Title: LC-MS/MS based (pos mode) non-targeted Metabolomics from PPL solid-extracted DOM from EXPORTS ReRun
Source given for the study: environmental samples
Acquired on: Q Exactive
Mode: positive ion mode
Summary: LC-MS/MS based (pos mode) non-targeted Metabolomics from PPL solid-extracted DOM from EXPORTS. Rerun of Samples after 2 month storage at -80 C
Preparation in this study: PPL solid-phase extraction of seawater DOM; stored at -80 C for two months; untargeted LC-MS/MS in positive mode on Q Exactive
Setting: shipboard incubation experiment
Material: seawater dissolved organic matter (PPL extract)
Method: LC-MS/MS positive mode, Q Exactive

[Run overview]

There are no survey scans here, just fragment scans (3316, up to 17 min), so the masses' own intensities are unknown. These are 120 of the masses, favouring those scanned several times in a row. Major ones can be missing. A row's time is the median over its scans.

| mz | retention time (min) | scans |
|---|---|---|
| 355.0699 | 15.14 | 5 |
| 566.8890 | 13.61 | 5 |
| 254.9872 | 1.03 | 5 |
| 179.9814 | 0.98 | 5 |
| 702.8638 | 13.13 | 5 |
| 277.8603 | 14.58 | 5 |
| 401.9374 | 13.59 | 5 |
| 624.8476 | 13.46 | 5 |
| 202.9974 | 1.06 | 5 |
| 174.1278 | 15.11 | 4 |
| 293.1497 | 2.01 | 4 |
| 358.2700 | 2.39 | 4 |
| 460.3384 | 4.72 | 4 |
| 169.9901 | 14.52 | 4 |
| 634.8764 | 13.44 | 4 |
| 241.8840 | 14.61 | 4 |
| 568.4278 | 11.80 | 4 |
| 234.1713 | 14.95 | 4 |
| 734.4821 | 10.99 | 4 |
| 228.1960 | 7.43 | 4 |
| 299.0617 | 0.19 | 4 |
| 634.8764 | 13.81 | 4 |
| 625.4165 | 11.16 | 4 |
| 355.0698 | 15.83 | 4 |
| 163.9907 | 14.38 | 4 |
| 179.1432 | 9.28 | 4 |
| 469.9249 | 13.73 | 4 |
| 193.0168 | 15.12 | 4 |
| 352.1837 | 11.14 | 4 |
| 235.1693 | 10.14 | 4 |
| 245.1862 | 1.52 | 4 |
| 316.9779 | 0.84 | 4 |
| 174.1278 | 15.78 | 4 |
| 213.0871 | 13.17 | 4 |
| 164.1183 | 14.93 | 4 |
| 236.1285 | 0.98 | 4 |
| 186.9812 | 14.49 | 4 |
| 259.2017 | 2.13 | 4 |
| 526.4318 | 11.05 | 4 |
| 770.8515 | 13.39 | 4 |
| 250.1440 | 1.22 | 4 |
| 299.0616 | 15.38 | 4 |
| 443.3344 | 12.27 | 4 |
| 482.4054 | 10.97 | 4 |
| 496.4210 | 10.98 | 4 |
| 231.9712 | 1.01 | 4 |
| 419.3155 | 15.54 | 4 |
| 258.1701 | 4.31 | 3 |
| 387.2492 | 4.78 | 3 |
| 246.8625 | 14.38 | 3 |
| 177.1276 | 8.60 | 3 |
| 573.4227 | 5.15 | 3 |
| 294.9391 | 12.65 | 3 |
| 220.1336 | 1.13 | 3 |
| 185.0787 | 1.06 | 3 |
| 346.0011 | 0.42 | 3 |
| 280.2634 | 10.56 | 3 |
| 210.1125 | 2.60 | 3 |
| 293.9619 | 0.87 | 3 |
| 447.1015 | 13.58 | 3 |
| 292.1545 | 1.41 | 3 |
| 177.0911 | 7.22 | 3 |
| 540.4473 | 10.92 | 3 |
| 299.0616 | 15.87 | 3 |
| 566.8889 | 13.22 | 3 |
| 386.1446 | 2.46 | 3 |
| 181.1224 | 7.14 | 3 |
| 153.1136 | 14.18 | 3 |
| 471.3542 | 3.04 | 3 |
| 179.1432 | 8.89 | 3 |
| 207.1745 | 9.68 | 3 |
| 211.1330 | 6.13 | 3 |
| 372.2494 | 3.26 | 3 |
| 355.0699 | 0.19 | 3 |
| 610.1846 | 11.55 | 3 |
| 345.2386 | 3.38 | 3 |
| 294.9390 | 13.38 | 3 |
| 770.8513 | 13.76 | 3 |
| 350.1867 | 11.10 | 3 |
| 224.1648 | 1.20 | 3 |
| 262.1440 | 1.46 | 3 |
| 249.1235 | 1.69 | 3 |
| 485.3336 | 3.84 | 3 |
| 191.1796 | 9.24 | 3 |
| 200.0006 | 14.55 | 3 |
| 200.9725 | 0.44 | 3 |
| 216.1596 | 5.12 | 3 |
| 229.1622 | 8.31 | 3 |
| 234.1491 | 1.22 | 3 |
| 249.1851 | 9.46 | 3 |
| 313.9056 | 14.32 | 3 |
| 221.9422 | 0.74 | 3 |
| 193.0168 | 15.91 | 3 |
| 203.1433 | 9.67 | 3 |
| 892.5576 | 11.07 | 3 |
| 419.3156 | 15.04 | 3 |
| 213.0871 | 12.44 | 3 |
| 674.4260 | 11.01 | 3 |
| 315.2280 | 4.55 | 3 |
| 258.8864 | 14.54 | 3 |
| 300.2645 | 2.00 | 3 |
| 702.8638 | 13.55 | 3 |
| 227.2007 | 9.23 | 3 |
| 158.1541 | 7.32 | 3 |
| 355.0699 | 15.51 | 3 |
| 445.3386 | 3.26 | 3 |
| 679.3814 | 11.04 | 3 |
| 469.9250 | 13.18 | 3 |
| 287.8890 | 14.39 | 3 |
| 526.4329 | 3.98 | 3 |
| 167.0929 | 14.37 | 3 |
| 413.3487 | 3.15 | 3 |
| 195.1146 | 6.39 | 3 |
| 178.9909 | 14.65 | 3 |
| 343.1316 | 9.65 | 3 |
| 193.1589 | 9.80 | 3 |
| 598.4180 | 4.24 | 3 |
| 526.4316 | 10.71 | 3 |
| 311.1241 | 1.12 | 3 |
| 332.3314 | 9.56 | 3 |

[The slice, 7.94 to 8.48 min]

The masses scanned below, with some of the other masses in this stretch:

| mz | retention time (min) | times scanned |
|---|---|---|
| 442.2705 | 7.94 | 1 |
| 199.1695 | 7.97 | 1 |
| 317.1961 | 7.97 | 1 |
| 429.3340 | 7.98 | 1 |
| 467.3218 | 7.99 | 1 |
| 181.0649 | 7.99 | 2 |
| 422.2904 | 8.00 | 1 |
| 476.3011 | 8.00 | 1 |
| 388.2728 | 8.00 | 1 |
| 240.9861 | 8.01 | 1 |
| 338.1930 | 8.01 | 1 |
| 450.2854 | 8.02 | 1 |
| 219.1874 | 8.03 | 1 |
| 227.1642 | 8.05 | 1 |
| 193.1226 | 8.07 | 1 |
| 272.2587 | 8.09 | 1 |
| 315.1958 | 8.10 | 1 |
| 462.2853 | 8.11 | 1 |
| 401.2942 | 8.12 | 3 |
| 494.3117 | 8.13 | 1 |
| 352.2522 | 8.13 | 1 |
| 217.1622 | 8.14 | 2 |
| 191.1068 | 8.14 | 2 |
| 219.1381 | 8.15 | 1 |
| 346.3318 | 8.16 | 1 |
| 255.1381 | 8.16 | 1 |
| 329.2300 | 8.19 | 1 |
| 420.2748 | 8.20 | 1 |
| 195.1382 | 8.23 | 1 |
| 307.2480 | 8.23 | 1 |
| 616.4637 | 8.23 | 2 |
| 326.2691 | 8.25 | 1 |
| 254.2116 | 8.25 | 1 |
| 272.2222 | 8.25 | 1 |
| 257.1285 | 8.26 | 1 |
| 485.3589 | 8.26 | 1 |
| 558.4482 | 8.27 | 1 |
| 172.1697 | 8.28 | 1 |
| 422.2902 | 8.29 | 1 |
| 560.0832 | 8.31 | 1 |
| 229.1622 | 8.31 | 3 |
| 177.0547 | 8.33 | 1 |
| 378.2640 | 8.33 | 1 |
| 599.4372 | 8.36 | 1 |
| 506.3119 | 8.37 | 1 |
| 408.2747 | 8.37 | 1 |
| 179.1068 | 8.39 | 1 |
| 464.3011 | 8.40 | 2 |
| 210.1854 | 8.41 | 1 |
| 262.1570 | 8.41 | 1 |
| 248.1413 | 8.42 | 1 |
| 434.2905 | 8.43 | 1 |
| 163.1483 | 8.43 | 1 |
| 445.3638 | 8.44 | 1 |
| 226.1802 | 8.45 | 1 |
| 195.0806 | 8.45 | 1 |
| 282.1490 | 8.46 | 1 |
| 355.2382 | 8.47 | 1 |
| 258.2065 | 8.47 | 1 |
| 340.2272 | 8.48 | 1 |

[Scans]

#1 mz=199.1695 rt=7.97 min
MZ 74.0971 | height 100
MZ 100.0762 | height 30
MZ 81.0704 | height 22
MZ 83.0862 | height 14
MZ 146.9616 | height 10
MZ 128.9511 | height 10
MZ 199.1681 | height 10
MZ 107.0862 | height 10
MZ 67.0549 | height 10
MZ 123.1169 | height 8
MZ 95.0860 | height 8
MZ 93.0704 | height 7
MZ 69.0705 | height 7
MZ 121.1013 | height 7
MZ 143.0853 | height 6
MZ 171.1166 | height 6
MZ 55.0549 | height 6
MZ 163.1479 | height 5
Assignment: Ion formula C12H23O2+; adduct and structure open. Much of the strong signal is not assigned to this ion.

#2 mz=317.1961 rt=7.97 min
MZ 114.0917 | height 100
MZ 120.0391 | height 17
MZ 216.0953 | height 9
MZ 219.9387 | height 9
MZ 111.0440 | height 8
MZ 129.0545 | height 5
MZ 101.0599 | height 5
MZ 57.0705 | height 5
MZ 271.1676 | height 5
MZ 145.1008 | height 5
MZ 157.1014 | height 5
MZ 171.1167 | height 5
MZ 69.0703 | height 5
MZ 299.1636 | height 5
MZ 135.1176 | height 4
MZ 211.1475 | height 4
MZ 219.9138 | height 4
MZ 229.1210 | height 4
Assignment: Best ion formula, uncertain: C16H29O6+. This ion alone may not settle the call. Much of the strong signal is not assigned to this ion.

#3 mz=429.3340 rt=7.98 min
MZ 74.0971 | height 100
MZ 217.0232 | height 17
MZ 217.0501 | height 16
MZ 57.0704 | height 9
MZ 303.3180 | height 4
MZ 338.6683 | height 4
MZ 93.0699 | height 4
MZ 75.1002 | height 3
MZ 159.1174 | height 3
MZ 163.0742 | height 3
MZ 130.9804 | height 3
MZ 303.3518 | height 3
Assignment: Fragments with one fitting formula: 74.0971 C4H12N+, 57.0704 C4H9+.

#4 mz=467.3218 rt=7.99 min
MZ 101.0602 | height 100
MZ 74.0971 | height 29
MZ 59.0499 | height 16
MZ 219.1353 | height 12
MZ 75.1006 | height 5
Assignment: Fragments with one fitting formula: 101.0602 C5H9O2+, 74.0971 C4H12N+.

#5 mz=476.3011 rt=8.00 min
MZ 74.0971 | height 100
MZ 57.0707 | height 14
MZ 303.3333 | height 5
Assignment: Best ion formula, uncertain: C27H42NO6+. A better scan would help confirm this.
Annotated peaks:
74.0971: C4H12N+
57.0707: C4H9+

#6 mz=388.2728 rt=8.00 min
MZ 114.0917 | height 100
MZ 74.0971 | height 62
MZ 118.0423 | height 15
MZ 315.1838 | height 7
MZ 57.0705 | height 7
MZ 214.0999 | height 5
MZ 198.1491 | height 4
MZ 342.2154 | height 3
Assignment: Fragments with one fitting formula: 114.0917 C6H12NO+, 74.0971 C4H12N+, 57.0705 C4H9+.

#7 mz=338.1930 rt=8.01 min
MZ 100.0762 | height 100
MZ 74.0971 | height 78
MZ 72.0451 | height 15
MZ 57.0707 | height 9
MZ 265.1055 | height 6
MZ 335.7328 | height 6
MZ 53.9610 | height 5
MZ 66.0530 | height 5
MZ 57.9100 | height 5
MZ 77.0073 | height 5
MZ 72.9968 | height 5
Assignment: Best ion formula, uncertain: C16H29NNaO5+. This ion alone may not settle the call.
Annotated peaks:
265.1055: C12H18NaO5+ (loss of C4H11N)
100.0762: C5H10NO+
74.0971: C4H12N+
72.0451: C3H6NO+
57.0707: C4H9+

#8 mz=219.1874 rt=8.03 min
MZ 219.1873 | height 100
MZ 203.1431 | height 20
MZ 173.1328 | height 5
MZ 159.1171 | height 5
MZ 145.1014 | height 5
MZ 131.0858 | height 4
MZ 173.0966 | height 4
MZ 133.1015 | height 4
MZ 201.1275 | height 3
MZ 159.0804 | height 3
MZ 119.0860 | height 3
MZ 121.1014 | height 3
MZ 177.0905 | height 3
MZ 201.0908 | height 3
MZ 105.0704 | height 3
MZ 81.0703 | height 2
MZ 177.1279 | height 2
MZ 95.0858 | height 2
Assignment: Fragments with one fitting formula: 173.1328 C13H17+, 159.1171 C12H15+, 145.1014 C11H13+, 133.1015 C10H13+, 131.0858 C10H11+, 121.1014 C9H13+, 119.0860 C9H11+, 105.0704 C8H9+, 95.0858 C7H11+, 81.0703 C6H9+.

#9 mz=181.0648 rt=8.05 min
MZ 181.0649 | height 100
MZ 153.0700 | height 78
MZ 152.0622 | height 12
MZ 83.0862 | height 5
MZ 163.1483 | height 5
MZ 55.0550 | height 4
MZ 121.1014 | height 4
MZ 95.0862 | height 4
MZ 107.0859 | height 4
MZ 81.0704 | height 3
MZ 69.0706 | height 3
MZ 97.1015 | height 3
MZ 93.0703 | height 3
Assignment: Ion formula C13H9O+; adduct and structure open.
Annotated peaks:
153.0700: C12H9+ (loss of CO)
152.0622: C12H8+•

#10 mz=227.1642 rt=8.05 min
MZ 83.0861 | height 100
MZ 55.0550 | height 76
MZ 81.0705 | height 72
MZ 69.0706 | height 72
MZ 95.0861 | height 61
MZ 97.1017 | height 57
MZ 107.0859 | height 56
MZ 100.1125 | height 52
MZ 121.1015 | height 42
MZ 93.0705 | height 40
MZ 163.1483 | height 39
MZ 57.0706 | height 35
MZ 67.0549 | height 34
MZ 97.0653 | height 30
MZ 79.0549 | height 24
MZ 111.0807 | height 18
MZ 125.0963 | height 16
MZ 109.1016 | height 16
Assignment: Ion formula C13H23O3+; adduct and structure open.
Annotated peaks:
163.1483: C12H19+ (loss of CH2O2 + H2O)
125.0963: C8H13O+
121.1015: C9H13+
111.0807: C7H11O+
109.1016: C8H13+
107.0859: C8H11+
97.1017: C7H13+
97.0653: C6H9O+
95.0861: C7H11+
93.0705: C7H9+
83.0861: C6H11+
81.0705: C6H9+
79.0549: C6H7+
69.0706: C5H9+
67.0549: C5H7+
57.0706: C4H9+
55.0550: C4H7+

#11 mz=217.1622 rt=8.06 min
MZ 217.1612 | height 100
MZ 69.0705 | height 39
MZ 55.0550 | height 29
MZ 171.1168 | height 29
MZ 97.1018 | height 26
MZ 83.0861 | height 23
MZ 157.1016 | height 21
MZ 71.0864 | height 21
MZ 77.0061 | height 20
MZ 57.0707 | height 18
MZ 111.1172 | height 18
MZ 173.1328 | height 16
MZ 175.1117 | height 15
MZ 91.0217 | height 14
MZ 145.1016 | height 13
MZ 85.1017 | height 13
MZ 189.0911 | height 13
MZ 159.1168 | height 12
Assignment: Fragments with one fitting formula: 111.1172 C8H15+, 97.1018 C7H13+, 85.1017 C6H13+, 83.0861 C6H11+, 69.0705 C5H9+.

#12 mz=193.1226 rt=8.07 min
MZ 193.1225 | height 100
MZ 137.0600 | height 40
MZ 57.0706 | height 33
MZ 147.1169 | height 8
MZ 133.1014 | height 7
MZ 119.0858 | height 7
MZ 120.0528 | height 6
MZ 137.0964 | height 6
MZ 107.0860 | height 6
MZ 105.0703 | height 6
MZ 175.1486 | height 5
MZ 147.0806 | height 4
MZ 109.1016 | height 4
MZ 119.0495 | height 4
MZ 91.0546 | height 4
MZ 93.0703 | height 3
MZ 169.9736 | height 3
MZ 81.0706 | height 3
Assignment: C12H17O2+; most likely C12H16O2 as [M+H]+. No structure assigned.
Annotated peaks:
193.1225: C12H17O2+ (precursor)
147.1169: C11H15+ (loss of CH2O2)
147.0806: C10H11O+ (loss of C2H6O)
137.0964: C9H13O+ (loss of C3H4O)
137.0600: C8H9O2+ (loss of C4H8)
133.1014: C10H13+ (loss of C2H4O2)
119.0858: C9H11+ (loss of C3H6O2)
119.0495: C8H7O+ (loss of C4H10O)
109.1016: C8H13+ (loss of C4H4O2)
107.0860: C8H11+ (loss of C4H6O2)
105.0703: C8H9+ (loss of C4H8O2)
93.0703: C7H9+
91.0546: C7H7+
81.0706: C6H9+
57.0706: C4H9+

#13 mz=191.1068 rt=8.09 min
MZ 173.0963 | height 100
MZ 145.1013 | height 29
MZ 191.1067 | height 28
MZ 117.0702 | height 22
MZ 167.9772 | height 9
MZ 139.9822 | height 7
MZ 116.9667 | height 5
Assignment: Ion formula C12H15O2+; adduct and structure open.
Structure candidates for C12H14O2 [M+H]+, most likely first:
Ligustilide, CCCC=C1OC(=O)C2=C1CCC=C2, p=0.14
something else, p=0.86
Annotated peaks:
191.1067: C12H15O2+ (precursor)
173.0963: C12H13O+ (loss of H2O)
145.1013: C11H13+ (loss of CH2O2)
117.0702: C9H9+ (loss of C3H6O2)

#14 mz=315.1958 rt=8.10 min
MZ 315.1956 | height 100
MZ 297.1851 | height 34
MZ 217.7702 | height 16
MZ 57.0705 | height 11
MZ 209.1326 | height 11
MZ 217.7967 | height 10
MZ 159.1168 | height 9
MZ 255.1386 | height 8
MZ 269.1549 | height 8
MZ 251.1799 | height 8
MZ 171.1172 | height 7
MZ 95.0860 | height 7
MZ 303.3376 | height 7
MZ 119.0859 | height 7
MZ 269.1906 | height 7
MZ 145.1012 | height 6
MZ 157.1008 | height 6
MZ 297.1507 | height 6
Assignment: Ion formula C20H27O3+; adduct and structure open.
Annotated peaks:
315.1956: C20H27O3+ (precursor)
297.1851: C20H25O2+ (loss of H2O)
269.1906: C19H25O+ (loss of CH2O2)
269.1549: C18H21O2+ (loss of C2H6O)
255.1386: C17H19O2+ (loss of C3H8O)
251.1799: C19H23+ (loss of CH2O2 + H2O)
209.1326: C16H17+
171.1172: C13H15+
159.1168: C12H15+
157.1008: C12H13+
145.1012: C11H13+
119.0859: C9H11+
95.0860: C7H11+
57.0705: C4H9+

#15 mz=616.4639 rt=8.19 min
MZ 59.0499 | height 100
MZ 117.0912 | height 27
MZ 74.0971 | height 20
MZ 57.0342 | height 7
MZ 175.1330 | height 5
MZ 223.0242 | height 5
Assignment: Ion formula C30H66NO11+; adduct and structure open.
Annotated peaks:
175.1330: C9H19O3+
117.0912: C6H13O2+
59.0499: C3H7O+
57.0342: C3H5O+

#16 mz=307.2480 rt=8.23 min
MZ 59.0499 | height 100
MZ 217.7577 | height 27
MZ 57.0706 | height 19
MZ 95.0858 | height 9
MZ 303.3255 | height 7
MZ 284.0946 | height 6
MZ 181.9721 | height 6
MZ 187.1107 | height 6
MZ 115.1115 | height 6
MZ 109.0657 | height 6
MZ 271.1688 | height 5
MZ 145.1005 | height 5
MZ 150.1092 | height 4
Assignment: C16H35O5+; most likely C16H34O5 as [M+H]+. No structure assigned.
Annotated peaks:
115.1115: C7H15O+
109.0657: C7H9O+
95.0858: C7H11+
59.0499: C3H7O+
57.0706: C4H9+

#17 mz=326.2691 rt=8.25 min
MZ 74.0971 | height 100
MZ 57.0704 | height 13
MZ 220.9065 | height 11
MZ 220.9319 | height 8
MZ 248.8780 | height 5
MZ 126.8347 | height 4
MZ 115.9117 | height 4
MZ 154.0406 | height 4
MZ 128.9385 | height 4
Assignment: Ion formula C19H36NO3+; adduct and structure open.
Annotated peaks:
74.0971: C4H12N+
57.0704: C4H9+

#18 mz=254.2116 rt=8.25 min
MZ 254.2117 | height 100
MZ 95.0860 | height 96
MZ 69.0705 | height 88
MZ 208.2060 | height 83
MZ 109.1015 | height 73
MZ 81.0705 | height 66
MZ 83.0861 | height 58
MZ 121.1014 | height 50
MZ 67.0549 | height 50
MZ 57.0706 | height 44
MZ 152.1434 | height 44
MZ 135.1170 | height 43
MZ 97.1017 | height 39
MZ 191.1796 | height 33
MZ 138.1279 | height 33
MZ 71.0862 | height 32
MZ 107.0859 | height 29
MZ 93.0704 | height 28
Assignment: Ion formula C15H28NO2+; adduct and structure open.
Annotated peaks:
254.2117: C15H28NO2+ (precursor)
208.2060: C14H26N+ (loss of CH2O2)
191.1796: C14H23+ (loss of CH5NO2)
152.1434: C10H18N+
138.1279: C9H16N+
135.1170: C10H15+
121.1014: C9H13+
109.1015: C8H13+
107.0859: C8H11+
97.1017: C7H13+
95.0860: C7H11+
93.0704: C7H9+
83.0861: C6H11+
81.0705: C6H9+
71.0862: C5H11+
69.0705: C5H9+
67.0549: C5H7+
57.0706: C4H9+

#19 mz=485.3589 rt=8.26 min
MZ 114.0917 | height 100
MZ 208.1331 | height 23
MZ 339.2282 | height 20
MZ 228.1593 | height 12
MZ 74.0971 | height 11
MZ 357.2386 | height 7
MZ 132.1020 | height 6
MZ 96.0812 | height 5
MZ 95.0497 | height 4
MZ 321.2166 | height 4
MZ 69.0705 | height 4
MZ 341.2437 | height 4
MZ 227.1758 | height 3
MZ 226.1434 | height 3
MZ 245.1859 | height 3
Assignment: Tentatively O=C(O)CCCCCNC(=O)CCCCCCCCCCCCC(=O)NCCCCCC(=O)O or a related isomer (C26H48N2O6, [M+H]+).
Annotated peaks:
357.2386: C18H33N2O5+
339.2282: C18H31N2O4+
228.1593: C12H22NO3+
208.1331: C12H18NO2+
132.1020: C6H14NO2+
114.0917: C6H12NO+
96.0812: C6H10N+
95.0497: C6H7O+
74.0971: C4H12N+

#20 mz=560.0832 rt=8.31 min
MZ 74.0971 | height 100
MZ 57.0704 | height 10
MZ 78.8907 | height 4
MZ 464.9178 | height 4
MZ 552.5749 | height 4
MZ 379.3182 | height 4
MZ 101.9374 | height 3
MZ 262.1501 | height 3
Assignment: Tentative formulas, best first: C28H18NO12+, score 0.45. Fragments with one fitting formula: 74.0971 C4H12N+, 57.0704 C4H9+.

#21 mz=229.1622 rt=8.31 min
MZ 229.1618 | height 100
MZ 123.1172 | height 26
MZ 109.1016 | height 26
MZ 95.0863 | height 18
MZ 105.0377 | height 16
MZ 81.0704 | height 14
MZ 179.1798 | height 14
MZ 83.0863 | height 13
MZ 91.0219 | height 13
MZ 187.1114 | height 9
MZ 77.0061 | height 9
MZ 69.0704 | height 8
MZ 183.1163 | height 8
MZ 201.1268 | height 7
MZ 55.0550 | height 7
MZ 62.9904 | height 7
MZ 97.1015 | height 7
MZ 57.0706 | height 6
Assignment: Best ion formula, uncertain: C13H25OS+.
Annotated peaks:
229.1618: C13H25OS+ (precursor)
179.1798: C13H23+ (loss of H2OS)
123.1172: C9H15+
109.1016: C8H13+
105.0377: C4H9OS+
97.1015: C7H13+
95.0863: C7H11+
91.0219: C3H7OS+
83.0863: C6H11+
81.0704: C6H9+
77.0061: C2H5OS+
69.0704: C5H9+
62.9904: CH3OS+
57.0706: C4H9+
55.0550: C4H7+

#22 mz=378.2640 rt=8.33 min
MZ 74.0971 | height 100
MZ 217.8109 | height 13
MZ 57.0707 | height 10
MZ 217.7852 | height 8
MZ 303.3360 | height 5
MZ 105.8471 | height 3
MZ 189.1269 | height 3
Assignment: Ion formula C22H36NO4+; adduct and structure open.
Structure candidates for C22H35NO4 [M+H]+, most likely first:
p-nitrophenyl palmitate, CCCCCCCCCCCCCCCC(=O)Oc1ccc([N+](=O)[O-])cc1, p=0.08
pentadecyl 4-nitrobenzoate, CCCCCCCCCCCCCCCOC(=O)c1ccc([N+](=O)[O-])cc1, p=0.03
something else, p=0.89
Annotated peaks:
74.0971: C4H12N+
57.0707: C4H9+

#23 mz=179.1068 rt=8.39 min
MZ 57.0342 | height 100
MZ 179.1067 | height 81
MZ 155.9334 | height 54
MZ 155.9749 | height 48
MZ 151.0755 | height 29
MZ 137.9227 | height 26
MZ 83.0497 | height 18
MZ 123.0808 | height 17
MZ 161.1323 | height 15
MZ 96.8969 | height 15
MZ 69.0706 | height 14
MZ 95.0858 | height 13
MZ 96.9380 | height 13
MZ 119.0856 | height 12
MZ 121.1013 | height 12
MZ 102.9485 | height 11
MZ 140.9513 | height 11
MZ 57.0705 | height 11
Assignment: Ion formula C11H15O2+; adduct and structure open.
Annotated peaks:
179.1067: C11H15O2+ (precursor)
151.0755: C9H11O2+ (loss of C2H4)
123.0808: C8H11O+ (loss of C3H4O)
121.1013: C9H13+ (loss of C2H2O2)
119.0856: C9H11+ (loss of C2H4O2)
95.0858: C7H11+ (loss of C4H4O2)
83.0497: C5H7O+ (loss of C6H8O)
69.0706: C5H9+
57.0705: C4H9+
57.0342: C3H5O+

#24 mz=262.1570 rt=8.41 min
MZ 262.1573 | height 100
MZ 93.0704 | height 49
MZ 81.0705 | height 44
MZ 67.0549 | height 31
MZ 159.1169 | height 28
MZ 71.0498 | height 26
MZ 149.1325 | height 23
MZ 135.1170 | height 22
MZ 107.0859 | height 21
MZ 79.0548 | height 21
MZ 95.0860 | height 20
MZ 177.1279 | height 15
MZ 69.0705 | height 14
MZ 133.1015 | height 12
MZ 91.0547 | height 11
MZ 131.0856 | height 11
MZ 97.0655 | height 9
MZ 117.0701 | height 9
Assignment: Fragments with one fitting formula: 159.1169 C12H15+, 149.1325 C11H17+, 135.1170 C10H15+, 133.1015 C10H13+, 131.0856 C10H11+, 117.0701 C9H9+, 107.0859 C8H11+, 97.0655 C6H9O+, 95.0860 C7H11+, 93.0704 C7H9+, 91.0547 C7H7+, 81.0705 C6H9+, 79.0548 C6H7+, 71.0498 C4H7O+, 69.0705 C5H9+, 67.0549 C5H7+. Commonly read as 91.0547 (benzyl or tropylium), though other structures fit.

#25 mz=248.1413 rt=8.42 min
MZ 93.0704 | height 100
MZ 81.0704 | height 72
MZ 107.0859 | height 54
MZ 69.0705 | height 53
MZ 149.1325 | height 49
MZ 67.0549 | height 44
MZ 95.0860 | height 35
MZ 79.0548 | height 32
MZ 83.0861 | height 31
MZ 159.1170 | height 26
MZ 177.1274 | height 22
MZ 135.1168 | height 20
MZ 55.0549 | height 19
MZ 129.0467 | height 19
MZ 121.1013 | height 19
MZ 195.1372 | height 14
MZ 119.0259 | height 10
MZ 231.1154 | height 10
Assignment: Ion formula C13H23KNO+; adduct and structure open. This ion alone may not settle the call.
Annotated peaks:
231.1154: C13H20KO+ (loss of NH3)
177.1274: C12H17O+
159.1170: C12H15+
149.1325: C11H17+ (loss of C2H6KNO)
135.1168: C10H15+
121.1013: C9H13+
119.0259: C6H8K+
107.0859: C8H11+
95.0860: C7H11+
93.0704: C7H9+
83.0861: C6H11+
81.0704: C6H9+
79.0548: C6H7+
69.0705: C5H9+
67.0549: C5H7+
55.0549: C4H7+

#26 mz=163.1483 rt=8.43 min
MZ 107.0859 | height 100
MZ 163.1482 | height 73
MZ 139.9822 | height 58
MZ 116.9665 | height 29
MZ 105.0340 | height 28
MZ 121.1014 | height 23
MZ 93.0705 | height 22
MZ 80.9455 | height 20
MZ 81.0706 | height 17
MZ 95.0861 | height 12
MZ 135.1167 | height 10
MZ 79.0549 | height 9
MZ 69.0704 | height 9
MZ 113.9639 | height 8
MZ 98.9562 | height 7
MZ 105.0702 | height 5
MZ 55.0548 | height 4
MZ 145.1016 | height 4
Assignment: Ion formula C12H19+; adduct and structure open. Possibly formed in the source.
Annotated peaks:
163.1482: C12H19+ (precursor)
135.1167: C10H15+ (loss of C2H4)
121.1014: C9H13+ (loss of C3H6)
107.0859: C8H11+ (loss of C4H8)
105.0702: C8H9+ (loss of C4H10)
95.0861: C7H11+ (loss of C5H8)
93.0705: C7H9+ (loss of C5H10)
81.0706: C6H9+ (loss of C6H10)
79.0549: C6H7+ (loss of C6H12)
69.0704: C5H9+ (loss of C7H10)
55.0548: C4H7+

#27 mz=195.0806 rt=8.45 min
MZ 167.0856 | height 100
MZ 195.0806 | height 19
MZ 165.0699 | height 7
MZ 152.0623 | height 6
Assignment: Ion formula C14H11O+; adduct and structure open.
Annotated peaks:
195.0806: C14H11O+ (precursor)
167.0856: C13H11+ (loss of CO)
165.0699: C13H9+ (loss of CH2O)

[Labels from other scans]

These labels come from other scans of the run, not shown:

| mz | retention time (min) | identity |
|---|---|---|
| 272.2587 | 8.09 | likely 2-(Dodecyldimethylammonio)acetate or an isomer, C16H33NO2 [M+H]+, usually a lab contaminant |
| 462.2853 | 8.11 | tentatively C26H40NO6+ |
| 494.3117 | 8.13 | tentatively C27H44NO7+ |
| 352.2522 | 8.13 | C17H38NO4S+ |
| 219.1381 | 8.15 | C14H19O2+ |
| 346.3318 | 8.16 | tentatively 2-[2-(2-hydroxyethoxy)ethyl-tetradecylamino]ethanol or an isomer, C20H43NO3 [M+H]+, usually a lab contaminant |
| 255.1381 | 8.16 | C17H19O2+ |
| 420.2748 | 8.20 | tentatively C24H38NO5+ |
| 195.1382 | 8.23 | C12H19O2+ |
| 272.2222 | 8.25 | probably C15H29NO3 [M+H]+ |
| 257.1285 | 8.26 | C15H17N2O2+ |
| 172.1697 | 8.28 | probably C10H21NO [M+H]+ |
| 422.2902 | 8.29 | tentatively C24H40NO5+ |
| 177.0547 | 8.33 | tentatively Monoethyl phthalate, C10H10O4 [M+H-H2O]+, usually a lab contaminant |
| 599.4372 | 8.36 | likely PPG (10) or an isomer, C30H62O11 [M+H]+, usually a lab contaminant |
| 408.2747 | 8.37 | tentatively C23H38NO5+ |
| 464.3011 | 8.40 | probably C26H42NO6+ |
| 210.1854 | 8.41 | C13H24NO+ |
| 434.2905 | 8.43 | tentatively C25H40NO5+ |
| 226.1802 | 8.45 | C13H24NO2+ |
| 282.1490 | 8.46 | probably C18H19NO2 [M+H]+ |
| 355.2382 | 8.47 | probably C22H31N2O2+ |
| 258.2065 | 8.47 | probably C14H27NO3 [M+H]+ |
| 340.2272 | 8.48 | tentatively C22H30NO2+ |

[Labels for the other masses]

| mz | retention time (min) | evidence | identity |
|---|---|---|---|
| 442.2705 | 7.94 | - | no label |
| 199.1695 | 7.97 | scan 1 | probably C12H23O2+ (the spectrum may be mixed) |
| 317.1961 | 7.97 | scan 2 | tentatively C16H29O6+ (the spectrum may be mixed) |
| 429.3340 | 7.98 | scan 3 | no label |
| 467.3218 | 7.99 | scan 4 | no label |
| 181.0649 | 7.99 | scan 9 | C13H9O+ |
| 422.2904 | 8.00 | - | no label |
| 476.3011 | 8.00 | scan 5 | tentatively C27H42NO6+ |
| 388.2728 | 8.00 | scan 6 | no label |
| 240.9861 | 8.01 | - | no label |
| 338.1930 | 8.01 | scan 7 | tentatively C16H29NNaO5+ |
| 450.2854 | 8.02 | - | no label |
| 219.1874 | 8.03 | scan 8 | no label |
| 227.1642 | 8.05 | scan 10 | C13H23O3+ |
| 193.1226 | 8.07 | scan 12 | probably C12H16O2 [M+H]+ |
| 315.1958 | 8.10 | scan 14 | C20H27O3+ |
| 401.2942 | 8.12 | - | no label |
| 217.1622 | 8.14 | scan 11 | no label |
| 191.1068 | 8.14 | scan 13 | C12H15O2+ |
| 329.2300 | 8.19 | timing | probably [M+Na]+ of the molecule that gives 307.2480 (C16H34O5) |
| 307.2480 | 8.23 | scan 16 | probably C16H34O5 [M+H]+ |
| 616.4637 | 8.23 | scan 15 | C30H66NO11+ |
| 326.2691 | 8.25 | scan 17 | C19H36NO3+ |
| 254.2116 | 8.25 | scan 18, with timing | probably [M+H-H2O]+ of the molecule that gives 272.2222 (C15H29NO3) |
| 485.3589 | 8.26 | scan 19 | tentatively O=C(O)CCCCCNC(=O)CCCCCCCCCCCCC(=O)NCCCCCC(=O)O or an isomer, C26H48N2O6 [M+H]+, usually a lab contaminant |
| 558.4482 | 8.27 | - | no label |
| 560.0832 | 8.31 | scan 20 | no label |
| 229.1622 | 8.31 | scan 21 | tentatively C13H25OS+ |
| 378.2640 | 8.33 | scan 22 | C22H36NO4+ |
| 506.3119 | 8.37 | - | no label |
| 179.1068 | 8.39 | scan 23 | C11H15O2+ |
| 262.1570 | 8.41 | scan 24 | no label |
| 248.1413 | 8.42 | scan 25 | probably C13H23KNO+ |
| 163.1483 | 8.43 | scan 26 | C12H19+ |
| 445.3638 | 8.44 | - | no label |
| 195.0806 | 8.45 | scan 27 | C14H11O+ |

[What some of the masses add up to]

- At 8.23 min, 2 masses probably come from one molecule, C16H34O5: 307.2480 [M+H]+ and 329.2300 [M+Na]+.
- At 8.25 min, 2 masses probably come from one molecule, C15H29NO3: 272.2222 [M+H]+ and 254.2116 [M+H-H2O]+.